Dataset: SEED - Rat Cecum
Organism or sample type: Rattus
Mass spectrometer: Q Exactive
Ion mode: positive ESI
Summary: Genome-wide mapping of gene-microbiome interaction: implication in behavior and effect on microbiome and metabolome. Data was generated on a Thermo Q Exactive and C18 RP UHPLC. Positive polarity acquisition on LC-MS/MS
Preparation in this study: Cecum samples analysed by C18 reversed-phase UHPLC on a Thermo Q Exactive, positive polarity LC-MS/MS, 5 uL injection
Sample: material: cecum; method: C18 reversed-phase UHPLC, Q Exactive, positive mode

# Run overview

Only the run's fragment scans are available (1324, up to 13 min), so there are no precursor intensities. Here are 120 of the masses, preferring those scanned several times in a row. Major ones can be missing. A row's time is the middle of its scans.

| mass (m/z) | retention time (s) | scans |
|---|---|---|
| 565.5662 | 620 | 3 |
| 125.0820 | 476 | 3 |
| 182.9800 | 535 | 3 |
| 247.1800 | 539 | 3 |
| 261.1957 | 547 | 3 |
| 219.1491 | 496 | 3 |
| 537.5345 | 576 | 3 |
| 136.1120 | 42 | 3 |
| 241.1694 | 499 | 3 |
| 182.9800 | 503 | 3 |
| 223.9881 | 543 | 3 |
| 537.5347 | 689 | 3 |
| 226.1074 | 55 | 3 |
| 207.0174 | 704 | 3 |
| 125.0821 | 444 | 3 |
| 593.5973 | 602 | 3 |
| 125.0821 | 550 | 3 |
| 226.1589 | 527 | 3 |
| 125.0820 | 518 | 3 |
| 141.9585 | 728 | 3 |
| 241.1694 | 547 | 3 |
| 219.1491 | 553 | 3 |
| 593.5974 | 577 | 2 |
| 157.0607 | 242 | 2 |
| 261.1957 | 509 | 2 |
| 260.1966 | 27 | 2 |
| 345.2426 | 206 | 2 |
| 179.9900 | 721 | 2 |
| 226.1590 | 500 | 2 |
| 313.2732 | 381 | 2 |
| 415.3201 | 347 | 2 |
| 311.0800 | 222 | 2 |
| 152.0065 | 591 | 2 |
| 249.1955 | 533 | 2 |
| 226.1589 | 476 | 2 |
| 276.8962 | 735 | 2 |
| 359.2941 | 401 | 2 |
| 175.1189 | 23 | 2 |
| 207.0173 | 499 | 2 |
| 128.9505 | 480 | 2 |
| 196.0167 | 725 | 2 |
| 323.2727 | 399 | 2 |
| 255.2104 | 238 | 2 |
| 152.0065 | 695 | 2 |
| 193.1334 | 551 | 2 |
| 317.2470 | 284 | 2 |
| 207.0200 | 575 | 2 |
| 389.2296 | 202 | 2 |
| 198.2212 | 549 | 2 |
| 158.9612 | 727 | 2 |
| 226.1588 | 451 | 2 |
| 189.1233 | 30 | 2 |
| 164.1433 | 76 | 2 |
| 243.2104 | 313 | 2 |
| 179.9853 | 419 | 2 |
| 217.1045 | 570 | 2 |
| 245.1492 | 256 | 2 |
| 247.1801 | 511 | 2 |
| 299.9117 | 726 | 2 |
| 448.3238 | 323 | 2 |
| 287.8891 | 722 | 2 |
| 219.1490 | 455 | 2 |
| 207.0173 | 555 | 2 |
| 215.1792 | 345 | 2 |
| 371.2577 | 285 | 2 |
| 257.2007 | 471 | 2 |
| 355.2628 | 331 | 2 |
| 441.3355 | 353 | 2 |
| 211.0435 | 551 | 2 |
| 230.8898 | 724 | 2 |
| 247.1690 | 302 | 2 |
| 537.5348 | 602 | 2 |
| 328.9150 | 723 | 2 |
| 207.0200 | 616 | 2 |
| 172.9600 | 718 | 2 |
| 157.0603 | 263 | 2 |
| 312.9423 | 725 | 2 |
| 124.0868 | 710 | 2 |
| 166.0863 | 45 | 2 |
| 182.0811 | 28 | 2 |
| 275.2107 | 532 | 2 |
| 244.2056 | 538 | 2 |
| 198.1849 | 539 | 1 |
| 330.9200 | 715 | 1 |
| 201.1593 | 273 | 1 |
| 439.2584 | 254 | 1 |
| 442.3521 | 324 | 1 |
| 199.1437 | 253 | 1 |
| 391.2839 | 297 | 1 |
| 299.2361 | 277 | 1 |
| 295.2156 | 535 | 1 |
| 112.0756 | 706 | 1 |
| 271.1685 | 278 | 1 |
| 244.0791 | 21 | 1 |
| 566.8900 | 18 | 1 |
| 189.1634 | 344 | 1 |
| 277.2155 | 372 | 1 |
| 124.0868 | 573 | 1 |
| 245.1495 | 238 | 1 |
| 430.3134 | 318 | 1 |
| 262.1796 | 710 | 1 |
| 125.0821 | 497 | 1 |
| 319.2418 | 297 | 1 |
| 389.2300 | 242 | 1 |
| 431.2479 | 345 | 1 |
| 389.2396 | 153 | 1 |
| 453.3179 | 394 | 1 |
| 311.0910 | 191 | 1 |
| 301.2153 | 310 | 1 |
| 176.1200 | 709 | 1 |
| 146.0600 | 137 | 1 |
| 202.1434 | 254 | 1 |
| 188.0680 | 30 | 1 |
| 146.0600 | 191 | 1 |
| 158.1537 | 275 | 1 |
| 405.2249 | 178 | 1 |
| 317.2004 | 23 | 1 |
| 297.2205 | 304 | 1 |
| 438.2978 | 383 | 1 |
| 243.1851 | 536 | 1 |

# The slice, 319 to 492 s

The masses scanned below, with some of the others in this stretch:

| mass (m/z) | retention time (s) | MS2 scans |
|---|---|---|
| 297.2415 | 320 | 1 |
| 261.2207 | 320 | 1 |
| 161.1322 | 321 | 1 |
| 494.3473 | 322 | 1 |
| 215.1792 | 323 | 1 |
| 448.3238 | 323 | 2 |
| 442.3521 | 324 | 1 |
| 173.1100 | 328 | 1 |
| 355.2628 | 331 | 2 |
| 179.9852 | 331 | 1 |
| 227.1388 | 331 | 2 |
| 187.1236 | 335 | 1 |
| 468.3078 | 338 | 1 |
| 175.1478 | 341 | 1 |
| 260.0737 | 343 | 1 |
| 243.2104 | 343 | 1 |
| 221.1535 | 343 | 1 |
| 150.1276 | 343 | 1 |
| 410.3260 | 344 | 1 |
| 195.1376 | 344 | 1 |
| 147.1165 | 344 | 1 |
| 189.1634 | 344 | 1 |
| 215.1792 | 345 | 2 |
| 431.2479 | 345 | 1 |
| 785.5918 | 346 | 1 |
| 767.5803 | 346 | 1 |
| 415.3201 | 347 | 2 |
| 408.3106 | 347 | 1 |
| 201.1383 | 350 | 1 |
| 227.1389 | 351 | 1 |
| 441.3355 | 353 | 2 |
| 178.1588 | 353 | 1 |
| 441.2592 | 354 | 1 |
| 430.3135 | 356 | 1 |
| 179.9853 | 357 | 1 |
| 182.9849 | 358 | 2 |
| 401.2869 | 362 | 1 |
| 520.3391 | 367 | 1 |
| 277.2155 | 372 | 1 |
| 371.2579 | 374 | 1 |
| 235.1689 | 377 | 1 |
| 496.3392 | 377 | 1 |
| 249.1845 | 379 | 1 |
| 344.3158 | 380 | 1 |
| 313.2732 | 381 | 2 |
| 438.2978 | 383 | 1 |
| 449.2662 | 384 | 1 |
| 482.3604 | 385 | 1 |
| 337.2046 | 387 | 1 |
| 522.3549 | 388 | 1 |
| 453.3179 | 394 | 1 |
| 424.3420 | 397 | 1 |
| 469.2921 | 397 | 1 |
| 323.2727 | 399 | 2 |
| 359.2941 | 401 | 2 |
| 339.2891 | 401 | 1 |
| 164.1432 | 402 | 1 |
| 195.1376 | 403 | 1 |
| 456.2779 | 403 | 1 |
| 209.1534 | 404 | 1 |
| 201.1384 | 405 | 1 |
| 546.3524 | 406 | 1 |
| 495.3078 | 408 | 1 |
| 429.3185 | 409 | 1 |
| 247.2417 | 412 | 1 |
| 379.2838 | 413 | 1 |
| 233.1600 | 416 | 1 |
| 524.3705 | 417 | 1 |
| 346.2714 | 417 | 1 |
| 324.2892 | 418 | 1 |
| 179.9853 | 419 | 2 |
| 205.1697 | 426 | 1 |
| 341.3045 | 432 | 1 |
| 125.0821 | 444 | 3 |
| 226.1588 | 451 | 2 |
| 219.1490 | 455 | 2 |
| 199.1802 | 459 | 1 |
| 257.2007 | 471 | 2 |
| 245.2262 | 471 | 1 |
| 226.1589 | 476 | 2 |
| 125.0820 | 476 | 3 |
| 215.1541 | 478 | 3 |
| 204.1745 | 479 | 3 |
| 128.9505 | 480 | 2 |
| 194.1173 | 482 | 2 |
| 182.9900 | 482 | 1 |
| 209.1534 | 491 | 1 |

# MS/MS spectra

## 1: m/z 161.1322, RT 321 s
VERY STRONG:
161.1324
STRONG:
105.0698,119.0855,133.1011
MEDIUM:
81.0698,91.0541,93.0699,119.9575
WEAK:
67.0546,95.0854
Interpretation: Ion formula C12H17+; adduct and structure open. Estimated probability 0.99.
Annotated peaks:
  m/z 161.1324 C12H17+ precursor
  m/z 133.1011 C10H13+ (loss of C2H4)
  m/z 119.0855 C9H11+ (loss of C3H6)
  m/z 105.0698 C8H9+ (loss of C4H8)
  m/z 95.0854 C7H11+ (loss of C5H6)
  m/z 93.0699 C7H9+ (loss of C5H8)
  m/z 91.0541 C7H7+ (loss of C5H10)
  m/z 81.0698 C6H9+ (loss of C6H8)
  m/z 67.0546 C5H7+ (loss of C7H10)

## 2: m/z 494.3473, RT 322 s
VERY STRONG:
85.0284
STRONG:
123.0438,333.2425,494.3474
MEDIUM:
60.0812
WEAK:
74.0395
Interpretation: Level 3: CAR 21:4;O2 | C28H47NO6 | [M+H]+.
Annotated peaks:
  m/z 494.3474 C28H48NO6+ precursor
  m/z 333.2425 C21H33O3+
  m/z 123.0438 C7H7O2+
  m/z 85.0284 C4H5O2+
  m/z 60.0812 C3H10N+

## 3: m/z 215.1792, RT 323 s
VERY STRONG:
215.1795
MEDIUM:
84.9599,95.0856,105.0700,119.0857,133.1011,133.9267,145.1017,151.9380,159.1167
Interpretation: Ion formula C16H23+; adduct and structure open. Estimated probability 1.00.
Annotated peaks:
  m/z 215.1795 C16H23+ precursor
  m/z 159.1167 C12H15+ (loss of C4H8)
  m/z 145.1017 C11H13+ (loss of C5H10)
  m/z 133.1011 C10H13+ (loss of C6H10)
  m/z 119.0857 C9H11+ (loss of C7H12)
  m/z 105.0700 C8H9+
  m/z 95.0856 C7H11+

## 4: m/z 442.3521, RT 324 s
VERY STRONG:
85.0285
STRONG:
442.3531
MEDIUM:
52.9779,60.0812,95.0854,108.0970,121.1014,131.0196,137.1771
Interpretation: acylcarnitine; CAR 18:1;O; C25H47NO5; [M+H]+.
Annotated peaks:
  m/z 442.3531 C25H48NO5+ precursor
  m/z 121.1014 C9H13+
  m/z 95.0854 C7H11+
  m/z 85.0285 C4H5O2+
  m/z 60.0812 C3H10N+

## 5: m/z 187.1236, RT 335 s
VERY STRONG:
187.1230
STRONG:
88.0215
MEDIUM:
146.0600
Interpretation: Best ion formula, uncertain: C12H15N2+. A better scan would help confirm this.

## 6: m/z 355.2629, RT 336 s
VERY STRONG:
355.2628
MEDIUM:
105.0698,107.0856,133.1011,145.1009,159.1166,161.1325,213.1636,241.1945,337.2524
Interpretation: Ion formula C24H35O2+; adduct and structure open. Estimated probability 1.00.
Annotated peaks:
  m/z 355.2628 C24H35O2+ precursor
  m/z 337.2524 C24H33O+ (loss of H2O)
  m/z 241.1945 C18H25+
  m/z 213.1636 C16H21+
  m/z 161.1325 C12H17+
  m/z 159.1166 C12H15+
  m/z 145.1009 C11H13+
  m/z 133.1011 C10H13+
  m/z 107.0856 C8H11+
  m/z 105.0698 C8H9+

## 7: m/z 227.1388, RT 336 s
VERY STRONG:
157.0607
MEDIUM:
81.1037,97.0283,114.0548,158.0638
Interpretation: Likely formula C11H18N2O3 ([M+H]+, ion C11H19N2O3+). Estimated probability 0.99.
Annotated peaks:
  m/z 157.0607 C6H9N2O3+ (loss of C5H10)
  m/z 114.0548 C5H8NO2+
  m/z 97.0283 C5H5O2+
Chance of each structure for C11H18N2O3 [M+H]+:
  0.26 pentobarbital, CCCC(C)C1(CC)C(=O)NC(=O)NC1=O
  0.16 5-ethyl-5-pentan-3-yl-1,3-diazinane-2,4,6-trione, CCC(CC)C1(CC)C(=O)NC(=O)NC1=O
  0.06 5-ethyl-1-pentan-2-yl-1,3-diazinane-2,4,6-trione, CCCC(C)N1C(=O)NC(=O)C(CC)C1=O
  0.04 Amobarbital, CCC1(CCC(C)C)C(=O)N=C(O)NC1=O
  0.03 CCC1C(=O)NC(=O)N(C(CC)CC)C1=O (in silico)
  0.45 something else

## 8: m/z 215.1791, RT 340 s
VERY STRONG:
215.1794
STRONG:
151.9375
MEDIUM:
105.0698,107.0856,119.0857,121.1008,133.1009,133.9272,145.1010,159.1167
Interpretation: Ion formula C16H23+; adduct and structure open. Estimated probability 1.00.
Annotated peaks:
  m/z 215.1794 C16H23+ precursor
  m/z 159.1167 C12H15+ (loss of C4H8)
  m/z 145.1010 C11H13+ (loss of C5H10)
  m/z 133.1009 C10H13+ (loss of C6H10)
  m/z 121.1008 C9H13+ (loss of C7H10)
  m/z 119.0857 C9H11+ (loss of C7H12)
  m/z 107.0856 C8H11+
  m/z 105.0698 C8H9+

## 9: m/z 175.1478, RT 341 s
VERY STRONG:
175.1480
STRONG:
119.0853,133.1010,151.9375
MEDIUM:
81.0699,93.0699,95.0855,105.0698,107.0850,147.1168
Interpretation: Ion formula C13H19+; adduct and structure open. Estimated probability 1.00.
Annotated peaks:
  m/z 175.1480 C13H19+ precursor
  m/z 147.1168 C11H15+ (loss of C2H4)
  m/z 133.1010 C10H13+ (loss of C3H6)
  m/z 119.0853 C9H11+ (loss of C4H8)
  m/z 107.0850 C8H11+ (loss of C5H8)
  m/z 105.0698 C8H9+ (loss of C5H10)
  m/z 95.0855 C7H11+ (loss of C6H8)
  m/z 93.0699 C7H9+ (loss of C6H10)
  m/z 81.0699 C6H9+ (loss of C7H10)

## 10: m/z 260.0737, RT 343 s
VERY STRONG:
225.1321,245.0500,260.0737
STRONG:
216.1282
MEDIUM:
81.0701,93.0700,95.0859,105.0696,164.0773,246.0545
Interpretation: Best ion formula, uncertain: C14H14NO2S+.

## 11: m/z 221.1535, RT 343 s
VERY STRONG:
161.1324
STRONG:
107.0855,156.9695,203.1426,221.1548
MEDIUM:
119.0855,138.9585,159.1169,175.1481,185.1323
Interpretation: Likely formula C14H20O2 ([M+H]+, ion C14H21O2+). Estimated probability 0.89.
Annotated peaks:
  m/z 221.1548 C14H21O2+ precursor
  m/z 203.1426 C14H19O+ (loss of H2O)
  m/z 185.1323 C14H17+ (loss of 2 H2O)
  m/z 175.1481 C13H19+ (loss of CH2O2)
  m/z 161.1324 C12H17+ (loss of C2H4O2)
  m/z 159.1169 C12H15+ (loss of C2H6O2)
  m/z 119.0855 C9H11+
  m/z 107.0855 C8H11+
Chance of each structure for C14H20O2 [M+H]+:
  0.10 C=C1CCCC2(C)CC3OC(=O)CC3CC12
  0.90 something else

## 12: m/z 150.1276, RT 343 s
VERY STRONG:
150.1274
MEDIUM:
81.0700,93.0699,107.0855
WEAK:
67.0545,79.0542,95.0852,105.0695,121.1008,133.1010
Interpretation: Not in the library, but it fragments like rimantadine (CC(N)C12CC3CC(CC(C3)C1)C2) offset by -30.0470 = -C2H6. Ion C10H16N+, neutral C10H15N. The link is tentative.
Annotated peaks:
  m/z 150.1274 C10H16N+ precursor
  m/z 133.1010 C10H13+ (loss of NH3)
  m/z 121.1008 C9H13+ (loss of CH3N)
  m/z 107.0855 C8H11+ (loss of C2H5N)
  m/z 105.0695 C8H9+ (loss of C2H7N)
  m/z 95.0852 C7H11+ (loss of C3H5N)
  m/z 93.0699 C7H9+ (loss of C3H7N)
  m/z 81.0700 C6H9+ (loss of C4H7N)
  m/z 79.0542 C6H7+ (loss of C4H9N)
  m/z 67.0545 C5H7+ (loss of C5H9N)

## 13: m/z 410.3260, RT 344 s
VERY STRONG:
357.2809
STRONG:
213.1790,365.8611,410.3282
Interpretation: Best ion formula, uncertain: C24H44NO4+.

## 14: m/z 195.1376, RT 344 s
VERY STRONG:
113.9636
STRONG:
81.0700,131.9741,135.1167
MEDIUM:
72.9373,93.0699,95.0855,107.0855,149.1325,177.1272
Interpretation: Likely formula C12H18O2 ([M+H]+, ion C12H19O2+). Much of the strong signal is not assigned to this ion.

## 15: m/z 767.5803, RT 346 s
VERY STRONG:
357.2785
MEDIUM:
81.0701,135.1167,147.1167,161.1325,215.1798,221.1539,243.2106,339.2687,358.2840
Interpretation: Tentatively CC(CCC(=O)OC1CCC2(C)C(CCC3C2CC(O)C2(C)C(C(C)CCC(=O)O)CCC32)C1)C1CCC2C3CCC4CC(O)CCC4(C)C3CC(O)C12C or a related isomer (C48H78O7, [M+H]+). Estimated probability 0.51. Class: Steroids and steroid derivatives.
Annotated peaks:
  m/z 357.2785 C24H37O2+
  m/z 339.2687 C24H35O+
  m/z 243.2106 C18H27+
  m/z 221.1539 C14H21O2+
  m/z 215.1798 C16H23+
  m/z 161.1325 C12H17+
  m/z 147.1167 C11H15+
  m/z 135.1167 C10H15+
  m/z 81.0701 C6H9+

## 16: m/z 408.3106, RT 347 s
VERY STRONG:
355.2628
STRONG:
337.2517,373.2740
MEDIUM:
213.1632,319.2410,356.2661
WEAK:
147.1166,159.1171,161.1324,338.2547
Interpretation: Likely formula C24H38O4 ([M+NH4]+, ion C24H42NO4+). Estimated probability 0.95.
Annotated peaks:
  m/z 373.2740 C24H37O3+ (loss of H2O + NH3)
  m/z 355.2628 C24H35O2+ (loss of 2 H2O + NH3)
  m/z 337.2517 C24H33O+
  m/z 319.2410 C24H31+
  m/z 213.1632 C16H21+
  m/z 159.1171 C12H15+
  m/z 147.1166 C11H15+
Chance of each structure for C24H38O4 [M+NH4]+:
  0.28 12alpha-hydroxy-3-oxo-5beta-cholan-24-oate, CC(CCC(=O)O)C1CCC2C3CCC4CC(=O)CCC4(C)C3CC(O)C12C
  0.21 7alpha-hydroxy-3-oxo-5beta-cholan-24-oate, CC(CCC(=O)O)C1CCC2C3C(O)CC4CC(=O)CCC4(C)C3CCC12C
  0.03 CC(CCC(=O)O)C1CCC2C3CC(=O)C4CC(O)CCC4(C)C3CCC12C
  0.48 something else

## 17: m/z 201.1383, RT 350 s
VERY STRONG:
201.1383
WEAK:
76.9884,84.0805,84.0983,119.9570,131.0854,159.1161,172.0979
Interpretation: Ion formula C13H17N2+; adduct and structure open.

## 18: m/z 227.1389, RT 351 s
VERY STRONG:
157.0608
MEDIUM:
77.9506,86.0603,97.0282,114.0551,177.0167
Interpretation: Likely pentobarbital, CCCC(C)C1(CC)C(=O)NC(=O)NC1=O (C11H18N2O3, [M+H]+). Estimated probability 0.73. Class: Azolidines.
Annotated peaks:
  m/z 157.0608 C6H9N2O3+ (loss of C5H10)
  m/z 114.0551 C5H8NO2+
  m/z 97.0282 C5H5O2+
  m/z 86.0603 C4H8NO+
Chance of each structure for C11H18N2O3 [M+H]+:
  0.73 pentobarbital, CCCC(C)C1(CC)C(=O)NC(=O)NC1=O
  0.27 something else

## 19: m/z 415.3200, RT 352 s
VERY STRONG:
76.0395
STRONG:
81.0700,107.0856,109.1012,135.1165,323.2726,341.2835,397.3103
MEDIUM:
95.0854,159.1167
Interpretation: Best ion formula, uncertain: C27H43O3+. Estimated probability 0.68.
Annotated peaks:
  m/z 397.3103 C27H41O2+ (loss of H2O)
  m/z 341.2835 C24H37O+ (loss of C3H6O2)
  m/z 323.2726 C24H35+ (loss of C3H8O3)
  m/z 159.1167 C12H15+
  m/z 135.1165 C10H15+
  m/z 109.1012 C8H13+
  m/z 107.0856 C8H11+
  m/z 95.0854 C7H11+
  m/z 81.0700 C6H9+

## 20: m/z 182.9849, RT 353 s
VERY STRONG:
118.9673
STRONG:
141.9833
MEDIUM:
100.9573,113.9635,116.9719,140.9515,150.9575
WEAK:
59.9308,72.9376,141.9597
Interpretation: Reads as inorganic or metal-containing ion. Estimated probability 0.80.

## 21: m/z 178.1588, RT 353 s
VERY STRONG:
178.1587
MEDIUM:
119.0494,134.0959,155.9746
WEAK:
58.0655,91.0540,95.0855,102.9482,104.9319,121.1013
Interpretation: Best ion formula, uncertain: C12H20N+.

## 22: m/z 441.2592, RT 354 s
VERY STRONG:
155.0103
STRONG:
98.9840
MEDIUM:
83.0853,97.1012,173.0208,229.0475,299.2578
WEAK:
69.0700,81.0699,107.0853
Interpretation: Tentatively the lipid LPG O-14:1 (C20H41O8P, [M+H]+). Estimated probability 0.64.
Annotated peaks:
  m/z 299.2578 C18H35O3+
  m/z 229.0475 C6H14O7P+
  m/z 173.0208 C3H10O6P+
  m/z 155.0103 C3H8O5P+
  m/z 98.9840 H4O4P+
  m/z 97.1012 C7H13+
  m/z 83.0853 C6H11+

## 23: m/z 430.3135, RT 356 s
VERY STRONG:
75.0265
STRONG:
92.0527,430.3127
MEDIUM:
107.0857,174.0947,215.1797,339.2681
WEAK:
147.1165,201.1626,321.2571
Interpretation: Likely formula C27H47NO3S ([M+H-2H2O]+, ion C27H44NOS+). Estimated probability 0.79.
Annotated peaks:
  m/z 430.3127 C27H44NOS+ precursor
  m/z 339.2681 C24H35O+ (loss of C3H9NS)
  m/z 321.2571 C24H33+
  m/z 215.1797 C16H23+
  m/z 174.0947 C8H16NOS+
  m/z 147.1165 C11H15+
  m/z 107.0857 C8H11+
  m/z 92.0527 C3H10NS+
  m/z 75.0265 C3H7S+
Chance of each structure for C27H47NO3S [M+H-2H2O]+:
  0.24 CSCCNC(=O)CCC(C)C1CCC2C3C(O)CC4CC(O)CCC4(C)C3CCC12C
  0.11 CSCCNC(=O)CCC(C)C1CCC2C3CC(O)C4CC(O)CCC4(C)C3CCC12C (in silico)
  0.04 CSCCNC(=O)CCC(C)C1CCC2C3CCC4CC(O)CCC4(C)C3CC(O)C12C
  0.61 something else

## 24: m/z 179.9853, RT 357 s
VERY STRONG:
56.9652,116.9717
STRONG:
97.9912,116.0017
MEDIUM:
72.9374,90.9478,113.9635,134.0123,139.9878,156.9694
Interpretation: Reads as inorganic or metal-containing ion. Estimated probability 0.80.

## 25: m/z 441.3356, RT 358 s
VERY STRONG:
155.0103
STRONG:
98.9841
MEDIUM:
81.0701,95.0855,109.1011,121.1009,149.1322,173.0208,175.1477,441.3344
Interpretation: Ion formula C29H45O3+; adduct and structure open. A better scan would help confirm this.

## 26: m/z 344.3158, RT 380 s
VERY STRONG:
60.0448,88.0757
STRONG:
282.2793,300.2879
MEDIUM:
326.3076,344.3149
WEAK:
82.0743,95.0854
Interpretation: Ion formula C20H42NO3+; adduct and structure open. Estimated probability 0.98.
Annotated peaks:
  m/z 344.3149 C20H42NO3+ precursor
  m/z 282.2793 C18H36NO+ (loss of C2H6O2)
  m/z 88.0757 C4H10NO+
  m/z 60.0448 C2H6NO+
Chance of each structure for C20H41NO3 [M+H]+:
  0.39 4-(hydroxymethyl)-2-methyl-6-tetradecyl-1,3-oxazinan-5-ol, CCCCCCCCCCCCCCC1OC(C)NC(CO)C1O
  0.61 something else

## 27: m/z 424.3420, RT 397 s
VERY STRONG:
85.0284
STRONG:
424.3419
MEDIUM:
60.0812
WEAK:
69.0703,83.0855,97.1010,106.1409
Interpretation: Ion formula C25H46NO4+; adduct and structure open. Estimated probability 1.00. Class: Fatty Acyls.
Annotated peaks:
  m/z 424.3419 C25H46NO4+ precursor
  m/z 85.0284 C4H5O2+
  m/z 69.0703 C5H9+
  m/z 60.0812 C3H10N+

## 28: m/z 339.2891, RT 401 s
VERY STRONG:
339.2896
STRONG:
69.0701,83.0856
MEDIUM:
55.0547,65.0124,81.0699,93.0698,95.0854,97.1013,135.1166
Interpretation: Ion formula C21H39O3+; adduct and structure open. Estimated probability 1.00. Class: Glycerolipids.
Annotated peaks:
  m/z 339.2896 C21H39O3+ precursor
  m/z 135.1166 C10H15+
  m/z 97.1013 C7H13+
  m/z 95.0854 C7H11+
  m/z 93.0698 C7H9+
  m/z 83.0856 C6H11+
  m/z 81.0699 C6H9+
  m/z 69.0701 C5H9+
  m/z 55.0547 C4H7+

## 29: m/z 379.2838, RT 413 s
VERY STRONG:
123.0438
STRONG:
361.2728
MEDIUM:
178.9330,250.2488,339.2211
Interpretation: Ion formula C23H39O4+; adduct and structure open. Estimated probability 0.97.
Annotated peaks:
  m/z 361.2728 C23H37O3+ (loss of H2O)
  m/z 123.0438 C7H7O2+

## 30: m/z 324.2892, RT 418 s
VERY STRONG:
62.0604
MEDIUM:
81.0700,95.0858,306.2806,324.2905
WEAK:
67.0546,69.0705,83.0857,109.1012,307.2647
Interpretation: [M+H]+ of NAE 18:2, C20H37NO2. Estimated probability 0.97.
Annotated peaks:
  m/z 324.2905 C20H38NO2+ precursor
  m/z 95.0858 C7H11+
  m/z 81.0700 C6H9+
  m/z 62.0604 C2H8NO+

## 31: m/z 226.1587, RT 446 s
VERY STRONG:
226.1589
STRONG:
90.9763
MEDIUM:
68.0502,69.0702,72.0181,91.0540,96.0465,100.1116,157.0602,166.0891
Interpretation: Best ion formula, uncertain: C16H20N+.

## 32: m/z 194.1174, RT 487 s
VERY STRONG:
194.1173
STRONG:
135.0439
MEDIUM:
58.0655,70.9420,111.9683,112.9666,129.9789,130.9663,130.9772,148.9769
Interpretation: Likely formula C11H16NO2 ([M]+, ion C11H16NO2+).

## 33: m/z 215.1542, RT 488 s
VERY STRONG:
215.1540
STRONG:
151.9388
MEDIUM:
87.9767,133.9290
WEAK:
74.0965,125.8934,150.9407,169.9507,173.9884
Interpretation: Reads as inorganic or metal-containing ion. Estimated probability 0.80.

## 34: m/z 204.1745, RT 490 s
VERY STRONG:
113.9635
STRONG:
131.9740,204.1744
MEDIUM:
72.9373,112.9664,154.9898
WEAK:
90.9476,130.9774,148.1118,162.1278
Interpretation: Ion formula C14H22N+; adduct and structure open. This ion alone may not settle the call. Much of the strong signal is not assigned to this ion.

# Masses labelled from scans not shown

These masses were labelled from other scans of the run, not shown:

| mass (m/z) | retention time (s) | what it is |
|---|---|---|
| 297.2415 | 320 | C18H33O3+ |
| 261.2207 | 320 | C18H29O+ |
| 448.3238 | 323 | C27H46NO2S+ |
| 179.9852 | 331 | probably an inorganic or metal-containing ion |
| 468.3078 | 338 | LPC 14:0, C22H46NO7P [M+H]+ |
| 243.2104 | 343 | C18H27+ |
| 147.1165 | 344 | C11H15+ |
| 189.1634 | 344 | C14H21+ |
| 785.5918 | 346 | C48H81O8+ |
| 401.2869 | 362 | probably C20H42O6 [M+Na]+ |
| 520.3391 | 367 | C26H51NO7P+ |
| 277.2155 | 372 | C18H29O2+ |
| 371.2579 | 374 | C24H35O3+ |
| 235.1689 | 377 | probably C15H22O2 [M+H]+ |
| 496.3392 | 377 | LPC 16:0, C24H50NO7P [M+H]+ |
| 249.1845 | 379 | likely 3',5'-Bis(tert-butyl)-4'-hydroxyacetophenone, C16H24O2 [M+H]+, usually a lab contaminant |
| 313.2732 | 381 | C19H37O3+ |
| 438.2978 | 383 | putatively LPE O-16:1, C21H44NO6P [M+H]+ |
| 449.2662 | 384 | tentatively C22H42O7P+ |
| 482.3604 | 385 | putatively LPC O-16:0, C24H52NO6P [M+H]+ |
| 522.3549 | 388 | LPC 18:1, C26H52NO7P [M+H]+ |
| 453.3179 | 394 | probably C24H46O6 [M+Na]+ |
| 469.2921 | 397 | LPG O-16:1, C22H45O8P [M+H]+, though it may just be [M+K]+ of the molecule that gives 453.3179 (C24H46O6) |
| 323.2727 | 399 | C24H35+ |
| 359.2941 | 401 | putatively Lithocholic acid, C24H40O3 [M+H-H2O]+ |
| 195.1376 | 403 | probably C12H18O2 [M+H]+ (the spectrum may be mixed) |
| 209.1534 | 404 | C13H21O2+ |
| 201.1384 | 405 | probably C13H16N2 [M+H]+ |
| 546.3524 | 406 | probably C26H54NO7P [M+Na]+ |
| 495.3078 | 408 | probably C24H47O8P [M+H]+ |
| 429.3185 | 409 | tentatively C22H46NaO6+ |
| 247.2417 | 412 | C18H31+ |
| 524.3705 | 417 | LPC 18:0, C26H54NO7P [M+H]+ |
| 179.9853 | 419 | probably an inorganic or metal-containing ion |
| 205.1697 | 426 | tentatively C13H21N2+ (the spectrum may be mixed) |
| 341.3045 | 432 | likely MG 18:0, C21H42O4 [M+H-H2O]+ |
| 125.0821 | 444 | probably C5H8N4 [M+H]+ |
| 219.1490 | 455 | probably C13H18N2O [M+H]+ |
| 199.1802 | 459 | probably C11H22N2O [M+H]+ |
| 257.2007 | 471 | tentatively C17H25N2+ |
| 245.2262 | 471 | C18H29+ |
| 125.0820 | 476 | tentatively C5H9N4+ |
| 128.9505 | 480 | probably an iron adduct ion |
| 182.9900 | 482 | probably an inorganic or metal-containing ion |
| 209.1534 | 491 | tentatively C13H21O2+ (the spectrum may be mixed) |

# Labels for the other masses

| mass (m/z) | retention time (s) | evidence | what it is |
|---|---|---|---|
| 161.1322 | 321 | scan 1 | C12H17+ |
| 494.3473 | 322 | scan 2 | CAR 21:4;O2, C28H47NO6 [M+H]+ |
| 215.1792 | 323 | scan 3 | C16H23+ |
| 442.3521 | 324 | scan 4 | CAR 18:1;O, C25H47NO5 [M+H]+ |
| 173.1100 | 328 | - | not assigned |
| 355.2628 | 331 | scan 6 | C24H35O2+ |
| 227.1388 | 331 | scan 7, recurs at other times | probably C11H18N2O3 [M+H]+ (perhaps background, or a peak's tail) |
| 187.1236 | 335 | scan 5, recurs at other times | tentatively C12H15N2+ (perhaps background, or a peak's tail) |
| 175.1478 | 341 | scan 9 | C13H19+ |
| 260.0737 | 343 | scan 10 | tentatively C14H14NO2S+ |
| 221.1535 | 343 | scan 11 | probably C14H20O2 [M+H]+ |
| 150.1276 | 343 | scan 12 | C10H16N+ |
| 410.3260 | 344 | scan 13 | tentatively C24H44NO4+ |
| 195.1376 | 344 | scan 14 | probably C12H18O2 [M+H]+ (the spectrum may be mixed) |
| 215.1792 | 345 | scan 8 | C16H23+ |
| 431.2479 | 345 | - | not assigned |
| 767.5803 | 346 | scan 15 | tentatively CC(CCC(=O)OC1CCC2(C)C(CCC3C2CC(O)C2(C)C(C(C)CCC(=O)O)CCC32)C1)C1CCC2C3CCC4CC(O)CCC4(C)C3CC(O)C12C or an isomer, C48H78O7 [M+H]+ |
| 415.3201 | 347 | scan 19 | tentatively C27H43O3+ |
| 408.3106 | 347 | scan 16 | probably C24H38O4 [M+NH4]+ |
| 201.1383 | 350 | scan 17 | probably C13H17N2+ |
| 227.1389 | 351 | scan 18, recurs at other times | likely pentobarbital, C11H18N2O3 [M+H]+ (perhaps background, or a peak's tail) |
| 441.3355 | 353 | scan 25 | probably C29H45O3+ |
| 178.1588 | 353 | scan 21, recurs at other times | tentatively C12H20N+ (perhaps background, or a peak's tail) |
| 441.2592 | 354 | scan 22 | tentatively LPG O-14:1, C20H41O8P [M+H]+ |
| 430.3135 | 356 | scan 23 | probably C27H47NO3S [M+H-2H2O]+ |
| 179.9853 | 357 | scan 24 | probably an inorganic or metal-containing ion |
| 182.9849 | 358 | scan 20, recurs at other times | probably an inorganic or metal-containing ion (perhaps background, or a peak's tail) |
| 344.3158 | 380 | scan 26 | C20H42NO3+ |
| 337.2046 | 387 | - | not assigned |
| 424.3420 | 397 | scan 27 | C25H46NO4+ |
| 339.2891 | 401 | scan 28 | C21H39O3+ |
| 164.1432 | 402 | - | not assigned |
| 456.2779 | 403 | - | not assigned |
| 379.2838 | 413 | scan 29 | C23H39O4+ |
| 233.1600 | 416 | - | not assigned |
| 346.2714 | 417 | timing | probably [M+Na]+ of the molecule that gives 324.2892 (NAE 18:2) |
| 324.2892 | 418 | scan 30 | NAE 18:2, C20H37NO2 [M+H]+ |
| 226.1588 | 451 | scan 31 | tentatively C16H20N+ |
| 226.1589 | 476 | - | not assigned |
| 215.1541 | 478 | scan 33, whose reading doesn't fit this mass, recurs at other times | not assigned (perhaps background, or a peak's tail) |
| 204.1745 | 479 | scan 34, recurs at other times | probably C14H22N+ (the spectrum may be mixed) (perhaps background, or a peak's tail) |
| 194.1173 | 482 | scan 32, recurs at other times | probably C11H16NO2 [M]+ (perhaps background, or a peak's tail) |

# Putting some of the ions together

- At 418 s, 2 masses probably come from one molecule, NAE 18:2 (C20H37NO2): 324.2892 [M+H]+ and 346.2714 [M+Na]+.